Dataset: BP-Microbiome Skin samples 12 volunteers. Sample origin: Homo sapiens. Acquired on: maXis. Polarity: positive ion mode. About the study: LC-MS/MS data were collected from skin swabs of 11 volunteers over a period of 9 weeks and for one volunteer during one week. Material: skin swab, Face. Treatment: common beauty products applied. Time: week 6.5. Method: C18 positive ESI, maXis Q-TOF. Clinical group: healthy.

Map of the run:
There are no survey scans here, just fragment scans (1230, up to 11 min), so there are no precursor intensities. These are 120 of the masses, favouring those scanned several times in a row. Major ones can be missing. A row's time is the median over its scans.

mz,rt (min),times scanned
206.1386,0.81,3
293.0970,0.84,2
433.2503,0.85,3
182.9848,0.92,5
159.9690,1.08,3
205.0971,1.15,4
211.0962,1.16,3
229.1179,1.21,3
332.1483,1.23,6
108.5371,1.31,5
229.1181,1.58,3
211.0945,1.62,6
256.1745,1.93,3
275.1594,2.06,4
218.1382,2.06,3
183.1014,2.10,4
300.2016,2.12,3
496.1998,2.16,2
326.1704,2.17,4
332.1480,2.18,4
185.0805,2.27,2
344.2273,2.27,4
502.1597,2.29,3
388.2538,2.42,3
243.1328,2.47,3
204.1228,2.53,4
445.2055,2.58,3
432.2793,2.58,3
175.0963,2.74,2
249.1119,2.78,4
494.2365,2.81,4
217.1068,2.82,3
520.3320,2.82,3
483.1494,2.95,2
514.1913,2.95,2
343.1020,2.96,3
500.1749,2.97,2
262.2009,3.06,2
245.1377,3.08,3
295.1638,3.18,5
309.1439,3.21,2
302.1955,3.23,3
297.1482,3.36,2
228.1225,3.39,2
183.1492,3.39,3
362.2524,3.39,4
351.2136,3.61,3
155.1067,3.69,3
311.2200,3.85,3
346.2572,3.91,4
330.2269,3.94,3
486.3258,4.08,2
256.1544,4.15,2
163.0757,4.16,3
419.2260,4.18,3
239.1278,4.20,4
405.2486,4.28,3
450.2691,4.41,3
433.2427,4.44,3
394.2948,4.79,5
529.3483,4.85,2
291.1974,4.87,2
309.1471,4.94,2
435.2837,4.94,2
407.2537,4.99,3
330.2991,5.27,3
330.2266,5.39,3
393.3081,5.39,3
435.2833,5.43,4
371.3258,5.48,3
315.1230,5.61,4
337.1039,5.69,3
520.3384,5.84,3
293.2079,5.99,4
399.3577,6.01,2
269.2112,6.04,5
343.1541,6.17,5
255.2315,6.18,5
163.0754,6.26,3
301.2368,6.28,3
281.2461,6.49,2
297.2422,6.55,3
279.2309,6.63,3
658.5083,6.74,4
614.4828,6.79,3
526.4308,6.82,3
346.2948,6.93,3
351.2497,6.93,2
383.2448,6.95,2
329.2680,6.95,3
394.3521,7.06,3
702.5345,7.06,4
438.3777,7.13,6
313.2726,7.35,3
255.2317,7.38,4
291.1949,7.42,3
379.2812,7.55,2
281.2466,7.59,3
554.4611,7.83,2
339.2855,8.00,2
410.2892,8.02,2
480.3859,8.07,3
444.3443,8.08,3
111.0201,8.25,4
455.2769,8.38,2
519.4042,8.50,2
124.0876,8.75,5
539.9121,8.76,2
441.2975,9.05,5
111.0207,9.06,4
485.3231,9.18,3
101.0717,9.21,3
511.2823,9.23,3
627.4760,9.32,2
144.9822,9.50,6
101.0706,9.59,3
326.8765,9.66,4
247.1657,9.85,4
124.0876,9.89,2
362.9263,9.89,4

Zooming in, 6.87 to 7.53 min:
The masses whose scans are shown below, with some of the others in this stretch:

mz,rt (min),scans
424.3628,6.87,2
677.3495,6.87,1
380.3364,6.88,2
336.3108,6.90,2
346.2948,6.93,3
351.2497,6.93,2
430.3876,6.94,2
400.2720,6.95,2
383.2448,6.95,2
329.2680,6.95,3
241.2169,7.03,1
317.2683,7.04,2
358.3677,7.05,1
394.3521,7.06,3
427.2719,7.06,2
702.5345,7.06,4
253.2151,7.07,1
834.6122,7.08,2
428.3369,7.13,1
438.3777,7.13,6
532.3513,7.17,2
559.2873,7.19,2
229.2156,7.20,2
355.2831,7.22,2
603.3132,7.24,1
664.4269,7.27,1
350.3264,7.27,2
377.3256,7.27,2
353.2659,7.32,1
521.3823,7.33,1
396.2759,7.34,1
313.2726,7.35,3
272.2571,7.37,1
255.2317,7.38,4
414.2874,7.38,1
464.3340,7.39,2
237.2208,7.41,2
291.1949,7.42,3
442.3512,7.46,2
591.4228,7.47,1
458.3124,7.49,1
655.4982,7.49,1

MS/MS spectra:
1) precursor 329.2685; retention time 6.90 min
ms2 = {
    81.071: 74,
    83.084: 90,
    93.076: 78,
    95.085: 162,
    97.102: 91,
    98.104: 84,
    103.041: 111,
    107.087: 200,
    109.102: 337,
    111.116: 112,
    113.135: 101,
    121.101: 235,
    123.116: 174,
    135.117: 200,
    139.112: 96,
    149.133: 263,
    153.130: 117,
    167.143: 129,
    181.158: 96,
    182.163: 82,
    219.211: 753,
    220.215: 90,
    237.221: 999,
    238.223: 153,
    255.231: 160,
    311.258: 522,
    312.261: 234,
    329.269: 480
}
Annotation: Composition C19H37O4+; not identified further. (p = 1.00).
Fragment ions:
  81.071 C6H9+
  83.084 C6H11+
  95.085 C7H11+
  97.102 C7H13+
  109.102 C8H13+
  111.116 C8H15+
  121.101 C9H13+
  123.116 C9H15+
  135.117 C10H15+
  139.112 C9H15O+ (C10H22O3 lost)
  149.133 C11H17+
  167.143 C11H19O+ (C8H18O3 lost)
  181.158 C12H21O+ (C7H16O3 lost)
  219.211 C16H27+
  237.221 C16H29O+ (C3H8O3 lost)
  255.231 C16H31O2+ (C3H6O2 lost)
  311.258 C19H35O3+ (H2O lost)
  329.269 C19H37O4+ (precursor)

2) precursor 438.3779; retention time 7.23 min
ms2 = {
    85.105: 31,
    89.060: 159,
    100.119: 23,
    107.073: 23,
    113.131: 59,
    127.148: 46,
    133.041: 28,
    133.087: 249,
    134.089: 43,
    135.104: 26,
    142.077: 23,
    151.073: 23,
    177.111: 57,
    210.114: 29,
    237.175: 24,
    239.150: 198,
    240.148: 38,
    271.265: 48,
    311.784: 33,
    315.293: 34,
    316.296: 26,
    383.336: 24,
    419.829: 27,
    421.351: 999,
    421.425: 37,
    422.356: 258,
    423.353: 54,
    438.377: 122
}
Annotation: C23H52NO6+; most likely C23H48O6 as [M+NH4]+. No structure assigned. (p = 0.95).
Possible structures for C23H48O6 [M+NH4]+ (probability):
  2-[2-[2-[2-(2-tridecoxyethoxy)ethoxy]ethoxy]ethoxy]ethanol, CCCCCCCCCCCCCOCCOCCOCCOCCOCCO (0.37)
  CCCCCCCCCCC(C)COCCOCCOCCOCCOCCO (in silico) (0.03)
  something else (0.60)
Fragment ions:
  113.131 C8H17+
  127.148 C9H19+
  239.150 C10H23O6+ (C13H29N lost)
  421.351 C23H49O6+ (NH3 lost)
  438.377 C23H52NO6+ (precursor)

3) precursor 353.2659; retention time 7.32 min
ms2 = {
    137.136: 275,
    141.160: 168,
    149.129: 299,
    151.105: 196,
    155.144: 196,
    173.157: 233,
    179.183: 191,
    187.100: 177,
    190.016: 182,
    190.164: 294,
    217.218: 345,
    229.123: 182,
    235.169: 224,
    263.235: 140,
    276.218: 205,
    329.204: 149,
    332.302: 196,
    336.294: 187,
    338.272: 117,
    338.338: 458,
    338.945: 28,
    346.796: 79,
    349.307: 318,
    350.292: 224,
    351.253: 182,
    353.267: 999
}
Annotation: Composition C19H38NaO4+; not identified further. Another ion of the same compound would help confirm this. Some main peaks are unassigned, so the spectrum may be mixed.

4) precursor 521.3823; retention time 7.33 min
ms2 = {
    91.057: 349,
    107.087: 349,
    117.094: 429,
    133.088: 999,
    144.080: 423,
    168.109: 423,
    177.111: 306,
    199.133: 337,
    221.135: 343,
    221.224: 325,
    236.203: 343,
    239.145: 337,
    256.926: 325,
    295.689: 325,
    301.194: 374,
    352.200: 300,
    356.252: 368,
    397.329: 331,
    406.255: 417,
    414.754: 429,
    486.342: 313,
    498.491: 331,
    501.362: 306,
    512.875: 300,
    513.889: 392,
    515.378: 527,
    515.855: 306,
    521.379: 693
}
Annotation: Neutral losses: H2O + NH3 to 486.342. Low-mass fragments fit 107.087 C8H11+. Formula: undetermined. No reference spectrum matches.

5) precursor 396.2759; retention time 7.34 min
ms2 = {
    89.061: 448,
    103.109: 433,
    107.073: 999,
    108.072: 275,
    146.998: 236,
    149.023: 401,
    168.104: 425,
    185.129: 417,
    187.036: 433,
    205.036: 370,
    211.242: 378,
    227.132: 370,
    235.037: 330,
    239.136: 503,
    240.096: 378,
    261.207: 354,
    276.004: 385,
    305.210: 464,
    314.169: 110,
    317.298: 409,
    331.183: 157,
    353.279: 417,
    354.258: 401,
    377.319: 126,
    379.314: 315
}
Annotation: Ion formula probably C22H38NO5+. Some main peaks are unassigned, so the spectrum may be mixed.

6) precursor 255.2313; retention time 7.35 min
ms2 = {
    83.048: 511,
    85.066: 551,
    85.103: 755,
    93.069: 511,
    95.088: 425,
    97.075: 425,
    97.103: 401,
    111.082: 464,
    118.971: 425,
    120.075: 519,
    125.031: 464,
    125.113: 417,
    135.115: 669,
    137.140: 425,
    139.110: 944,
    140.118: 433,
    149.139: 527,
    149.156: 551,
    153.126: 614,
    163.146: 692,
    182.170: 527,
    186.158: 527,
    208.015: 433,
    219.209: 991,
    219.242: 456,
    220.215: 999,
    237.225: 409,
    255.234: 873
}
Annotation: Neutral losses: 2 H2O to 219.209. Formula: undetermined. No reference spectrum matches.

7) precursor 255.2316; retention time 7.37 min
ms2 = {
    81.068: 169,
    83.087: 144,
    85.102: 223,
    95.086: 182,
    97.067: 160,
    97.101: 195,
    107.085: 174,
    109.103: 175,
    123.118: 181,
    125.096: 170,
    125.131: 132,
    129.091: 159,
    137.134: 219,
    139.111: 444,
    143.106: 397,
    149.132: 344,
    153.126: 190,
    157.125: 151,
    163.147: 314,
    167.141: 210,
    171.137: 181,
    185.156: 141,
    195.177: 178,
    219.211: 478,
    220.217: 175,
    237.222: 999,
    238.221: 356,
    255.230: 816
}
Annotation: Composition C16H31O2+; not identified further. (p = 1.00).
Fragment ions:
  83.087 C6H11+ (C10H20O2 lost)
  85.102 C6H13+ (C10H18O2 lost)
  95.086 C7H11+ (C9H20O2 lost)
  97.101 C7H13+ (C9H18O2 lost)
  107.085 C8H11+
  123.118 C9H15+ (C7H16O2 lost)
  125.096 C8H13O+ (C8H18O lost)
  129.091 C7H13O2+ (C9H18 lost)
  139.111 C9H15O+ (C7H16O lost)
  143.106 C8H15O2+ (C8H16 lost)
  171.137 C10H19O2+ (C6H12 lost)
  219.211 C16H27+ (2 H2O lost)
  237.222 C16H29O+ (H2O lost)
  255.230 C16H31O2+ (precursor)

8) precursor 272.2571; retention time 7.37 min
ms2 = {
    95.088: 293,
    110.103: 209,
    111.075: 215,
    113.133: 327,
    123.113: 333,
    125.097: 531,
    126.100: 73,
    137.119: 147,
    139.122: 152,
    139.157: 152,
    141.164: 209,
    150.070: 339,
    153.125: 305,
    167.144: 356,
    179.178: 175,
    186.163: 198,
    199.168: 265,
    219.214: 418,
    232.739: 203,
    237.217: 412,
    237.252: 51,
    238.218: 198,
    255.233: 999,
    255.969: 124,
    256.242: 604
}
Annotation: Ion formula probably C16H34NO2+.

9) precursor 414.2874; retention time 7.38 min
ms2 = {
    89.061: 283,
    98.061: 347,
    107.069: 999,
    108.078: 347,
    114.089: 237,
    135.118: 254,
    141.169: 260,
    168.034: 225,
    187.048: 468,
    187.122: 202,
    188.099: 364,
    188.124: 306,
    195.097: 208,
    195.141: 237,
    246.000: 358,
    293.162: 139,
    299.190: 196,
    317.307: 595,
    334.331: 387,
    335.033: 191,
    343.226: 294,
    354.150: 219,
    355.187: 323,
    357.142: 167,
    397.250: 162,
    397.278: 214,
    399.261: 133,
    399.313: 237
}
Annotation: Neutral losses: SO3 to 334.331. Low-mass fragments fit 135.118 C10H15+, 107.069 C4H11O3+, 89.061 C4H9O2+. Commonly read as 89.061 (polyethylene glycol unit), though other structures fit. Formula: undetermined. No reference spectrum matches.

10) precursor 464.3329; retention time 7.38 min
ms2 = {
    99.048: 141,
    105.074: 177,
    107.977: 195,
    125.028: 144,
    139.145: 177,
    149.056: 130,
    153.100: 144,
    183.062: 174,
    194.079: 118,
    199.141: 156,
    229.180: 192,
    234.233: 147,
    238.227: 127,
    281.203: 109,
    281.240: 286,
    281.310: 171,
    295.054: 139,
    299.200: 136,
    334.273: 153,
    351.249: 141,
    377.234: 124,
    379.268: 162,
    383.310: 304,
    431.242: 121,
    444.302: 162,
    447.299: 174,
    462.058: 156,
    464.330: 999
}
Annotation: Composition C25H47NNaO5+; not identified further. Another ion of the same compound would help confirm this.

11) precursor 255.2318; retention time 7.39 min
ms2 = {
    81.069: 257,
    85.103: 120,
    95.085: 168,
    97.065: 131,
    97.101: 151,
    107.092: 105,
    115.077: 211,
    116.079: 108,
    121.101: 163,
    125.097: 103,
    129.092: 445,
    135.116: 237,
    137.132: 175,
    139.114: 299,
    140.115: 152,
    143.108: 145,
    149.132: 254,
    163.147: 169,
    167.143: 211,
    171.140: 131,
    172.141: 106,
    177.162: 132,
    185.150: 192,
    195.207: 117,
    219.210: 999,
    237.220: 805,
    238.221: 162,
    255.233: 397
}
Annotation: Composition C16H31O2+; not identified further. (p = 1.00).
Fragment ions:
  81.069 C6H9+ (C10H22O2 lost)
  95.085 C7H11+ (C9H20O2 lost)
  97.065 C6H9O+ (C10H22O lost)
  97.101 C7H13+ (C9H18O2 lost)
  115.077 C6H11O2+ (C10H20 lost)
  121.101 C9H13+
  125.097 C8H13O+ (C8H18O lost)
  129.092 C7H13O2+ (C9H18 lost)
  135.116 C10H15+
  137.132 C10H17+ (C6H14O2 lost)
  167.143 C11H19O+ (C5H12O lost)
  219.210 C16H27+ (2 H2O lost)
  237.220 C16H29O+ (H2O lost)
  255.233 C16H31O2+ (precursor)

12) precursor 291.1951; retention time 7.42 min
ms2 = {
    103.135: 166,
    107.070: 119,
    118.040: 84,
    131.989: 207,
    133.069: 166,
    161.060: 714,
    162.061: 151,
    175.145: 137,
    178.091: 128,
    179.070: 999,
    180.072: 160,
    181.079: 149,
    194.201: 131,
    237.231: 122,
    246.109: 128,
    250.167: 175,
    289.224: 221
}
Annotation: [M+H]+ of C18H26O3; a weak lead is Octinoxate, CCCCC(CC)COC(=O)C=Cc1ccc(OC)cc1 or something close to it. Some main peaks are unassigned, so the spectrum may be mixed.

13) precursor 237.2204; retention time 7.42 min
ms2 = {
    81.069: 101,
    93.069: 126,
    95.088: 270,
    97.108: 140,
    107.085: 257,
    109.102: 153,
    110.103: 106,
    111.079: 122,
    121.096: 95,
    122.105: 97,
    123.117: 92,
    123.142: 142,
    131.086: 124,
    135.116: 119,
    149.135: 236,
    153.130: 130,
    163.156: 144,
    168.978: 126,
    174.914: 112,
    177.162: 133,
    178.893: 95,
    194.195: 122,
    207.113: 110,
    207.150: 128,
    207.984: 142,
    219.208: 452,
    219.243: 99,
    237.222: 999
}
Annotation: Composition C16H29O+; not identified further.

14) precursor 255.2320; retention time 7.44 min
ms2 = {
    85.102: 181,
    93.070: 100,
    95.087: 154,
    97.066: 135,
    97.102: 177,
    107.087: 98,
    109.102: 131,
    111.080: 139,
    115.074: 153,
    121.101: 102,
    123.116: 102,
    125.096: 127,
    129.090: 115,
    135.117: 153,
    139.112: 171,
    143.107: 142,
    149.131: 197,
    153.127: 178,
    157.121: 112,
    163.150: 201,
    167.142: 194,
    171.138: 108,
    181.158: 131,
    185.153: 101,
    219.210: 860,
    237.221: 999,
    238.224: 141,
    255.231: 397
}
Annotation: Composition C16H31O2+; not identified further. (p = 1.00).
Fragment ions:
  85.102 C6H13+ (C10H18O2 lost)
  93.070 C7H9+
  95.087 C7H11+ (C9H20O2 lost)
  97.102 C7H13+ (C9H18O2 lost)
  109.102 C8H13+ (C8H18O2 lost)
  111.080 C7H11O+ (C9H20O lost)
  115.074 C6H11O2+ (C10H20 lost)
  121.101 C9H13+
  123.116 C9H15+ (C7H16O2 lost)
  125.096 C8H13O+ (C8H18O lost)
  129.090 C7H13O2+ (C9H18 lost)
  135.117 C10H15+
  139.112 C9H15O+ (C7H16O lost)
  143.107 C8H15O2+ (C8H16 lost)
  153.127 C10H17O+ (C6H14O lost)
  157.121 C9H17O2+ (C7H14 lost)
  167.142 C11H19O+ (C5H12O lost)
  171.138 C10H19O2+ (C6H12 lost)
  181.158 C12H21O+ (C4H10O lost)
  185.153 C11H21O2+ (C5H10 lost)
  219.210 C16H27+ (2 H2O lost)
  237.221 C16H29O+ (H2O lost)
  255.231 C16H31O2+ (precursor)

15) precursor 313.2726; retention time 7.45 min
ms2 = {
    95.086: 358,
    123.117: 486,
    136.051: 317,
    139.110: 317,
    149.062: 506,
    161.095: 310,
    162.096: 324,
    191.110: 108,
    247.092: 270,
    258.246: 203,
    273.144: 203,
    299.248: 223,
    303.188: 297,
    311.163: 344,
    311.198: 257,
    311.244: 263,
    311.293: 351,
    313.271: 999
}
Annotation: Ion formula probably C19H37O3+. A better scan would help confirm this. Some main peaks are unassigned, so the spectrum may be mixed.

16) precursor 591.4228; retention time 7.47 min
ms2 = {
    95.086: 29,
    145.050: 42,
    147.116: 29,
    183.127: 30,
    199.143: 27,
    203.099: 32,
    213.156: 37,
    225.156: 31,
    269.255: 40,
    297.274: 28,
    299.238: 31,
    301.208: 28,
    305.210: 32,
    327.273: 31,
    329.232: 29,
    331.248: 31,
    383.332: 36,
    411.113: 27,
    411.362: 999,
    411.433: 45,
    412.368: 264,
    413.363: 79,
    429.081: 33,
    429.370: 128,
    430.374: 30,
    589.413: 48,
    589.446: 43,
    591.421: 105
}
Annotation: [M+H]+ of C35H58O7; a weak lead is CCC(CCC(C)C1CCC2C3C(=O)C=C4CC(OC5OC(CO)C(O)C(O)C5O)CCC4(C)C3CCC12C)C(C)C or something close to it. (p = 0.56). Likely class: Steroids and steroid derivatives.
Fragment ions:
  145.050 C6H9O4+
  411.362 C29H47O+ (C6H12O6 lost)
  413.363 C25H49O4+ (C10H10O3 lost)
  429.370 C29H49O2+ (C6H10O5 lost)
  591.421 C35H59O7+ (precursor)

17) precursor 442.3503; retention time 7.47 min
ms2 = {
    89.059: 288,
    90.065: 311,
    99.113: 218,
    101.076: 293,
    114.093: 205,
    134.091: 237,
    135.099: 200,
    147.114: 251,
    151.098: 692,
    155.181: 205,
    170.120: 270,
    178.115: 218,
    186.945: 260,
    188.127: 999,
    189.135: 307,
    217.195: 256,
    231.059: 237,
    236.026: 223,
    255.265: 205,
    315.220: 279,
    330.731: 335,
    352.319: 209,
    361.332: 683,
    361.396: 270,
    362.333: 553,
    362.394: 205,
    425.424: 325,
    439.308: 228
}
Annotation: Neutral losses: SO3 to 362.394. Low-mass fragments fit 89.059 C4H9O2+. Commonly read as 89.059 (polyethylene glycol unit), though other structures fit. Formula: undetermined. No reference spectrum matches.

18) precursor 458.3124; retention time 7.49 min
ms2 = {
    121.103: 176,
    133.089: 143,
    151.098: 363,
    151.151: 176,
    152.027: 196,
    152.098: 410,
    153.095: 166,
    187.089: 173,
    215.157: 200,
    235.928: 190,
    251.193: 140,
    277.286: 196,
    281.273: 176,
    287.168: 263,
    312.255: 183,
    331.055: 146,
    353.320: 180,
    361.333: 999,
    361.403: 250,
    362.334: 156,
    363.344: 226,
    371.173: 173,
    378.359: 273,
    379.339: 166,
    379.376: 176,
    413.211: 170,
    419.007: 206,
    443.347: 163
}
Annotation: Neutral losses: C6H10O4 to 312.255. Formula: undetermined. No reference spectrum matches.

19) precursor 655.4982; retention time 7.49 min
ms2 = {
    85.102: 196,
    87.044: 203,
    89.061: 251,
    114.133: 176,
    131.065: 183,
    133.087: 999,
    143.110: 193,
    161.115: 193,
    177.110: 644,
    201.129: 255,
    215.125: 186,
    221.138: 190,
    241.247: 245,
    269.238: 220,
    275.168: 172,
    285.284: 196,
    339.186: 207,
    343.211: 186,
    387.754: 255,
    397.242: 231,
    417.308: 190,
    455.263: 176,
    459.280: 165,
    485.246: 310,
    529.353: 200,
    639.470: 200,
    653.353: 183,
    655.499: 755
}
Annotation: C34H71O11+; most likely C34H70O11 as [M+H]+. No structure assigned.

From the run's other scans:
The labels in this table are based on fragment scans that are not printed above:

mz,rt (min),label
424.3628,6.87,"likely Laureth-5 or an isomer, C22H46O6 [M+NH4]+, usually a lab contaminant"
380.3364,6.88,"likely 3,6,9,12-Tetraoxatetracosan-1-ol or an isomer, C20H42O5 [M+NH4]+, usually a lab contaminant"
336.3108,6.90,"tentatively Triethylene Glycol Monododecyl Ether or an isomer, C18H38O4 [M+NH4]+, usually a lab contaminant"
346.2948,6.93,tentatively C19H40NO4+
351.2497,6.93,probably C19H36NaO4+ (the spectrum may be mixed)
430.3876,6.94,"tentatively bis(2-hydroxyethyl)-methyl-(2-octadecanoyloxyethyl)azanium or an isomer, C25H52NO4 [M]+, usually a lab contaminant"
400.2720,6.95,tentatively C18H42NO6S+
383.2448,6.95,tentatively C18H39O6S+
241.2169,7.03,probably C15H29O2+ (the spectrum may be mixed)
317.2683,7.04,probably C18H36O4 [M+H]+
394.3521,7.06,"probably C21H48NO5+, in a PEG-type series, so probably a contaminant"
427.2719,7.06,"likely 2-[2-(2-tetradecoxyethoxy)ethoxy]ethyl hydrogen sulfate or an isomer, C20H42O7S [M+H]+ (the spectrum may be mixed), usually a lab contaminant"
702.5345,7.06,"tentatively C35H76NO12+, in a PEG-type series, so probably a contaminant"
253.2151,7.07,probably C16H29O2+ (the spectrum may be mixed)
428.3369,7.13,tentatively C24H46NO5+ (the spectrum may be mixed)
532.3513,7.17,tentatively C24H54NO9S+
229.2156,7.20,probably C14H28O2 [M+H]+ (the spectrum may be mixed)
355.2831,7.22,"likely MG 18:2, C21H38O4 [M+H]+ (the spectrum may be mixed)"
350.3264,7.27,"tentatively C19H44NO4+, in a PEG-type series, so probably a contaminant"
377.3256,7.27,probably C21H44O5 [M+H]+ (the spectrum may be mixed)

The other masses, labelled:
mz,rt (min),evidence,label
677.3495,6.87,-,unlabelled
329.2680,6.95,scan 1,C19H37O4+
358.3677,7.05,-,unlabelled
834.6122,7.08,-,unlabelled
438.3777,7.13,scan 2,"probably C23H48O6 [M+NH4]+, in a PEG-type series, so probably a contaminant"
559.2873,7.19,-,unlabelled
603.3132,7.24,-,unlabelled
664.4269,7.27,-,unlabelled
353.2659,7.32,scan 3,probably C19H38NaO4+ (the spectrum may be mixed)
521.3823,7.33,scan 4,unlabelled
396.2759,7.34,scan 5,tentatively C22H38NO5+ (the spectrum may be mixed)
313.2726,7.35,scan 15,tentatively C19H37O3+ (the spectrum may be mixed)
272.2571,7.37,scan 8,tentatively C16H34NO2+
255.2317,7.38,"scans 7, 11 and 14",C16H31O2+
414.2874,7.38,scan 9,unlabelled
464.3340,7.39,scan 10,probably C25H47NNaO5+
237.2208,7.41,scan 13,probably C16H29O+
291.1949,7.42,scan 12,"tentatively Octinoxate or an isomer, C18H26O3 [M+H]+ (the spectrum may be mixed), usually a lab contaminant"
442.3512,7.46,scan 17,unlabelled
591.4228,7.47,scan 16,"tentatively CCC(CCC(C)C1CCC2C3C(=O)C=C4CC(OC5OC(CO)C(O)C(O)C5O)CCC4(C)C3CCC12C)C(C)C or an isomer, C35H58O7 [M+H]+"
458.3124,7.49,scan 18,unlabelled
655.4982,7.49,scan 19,probably C34H70O11 [M+H]+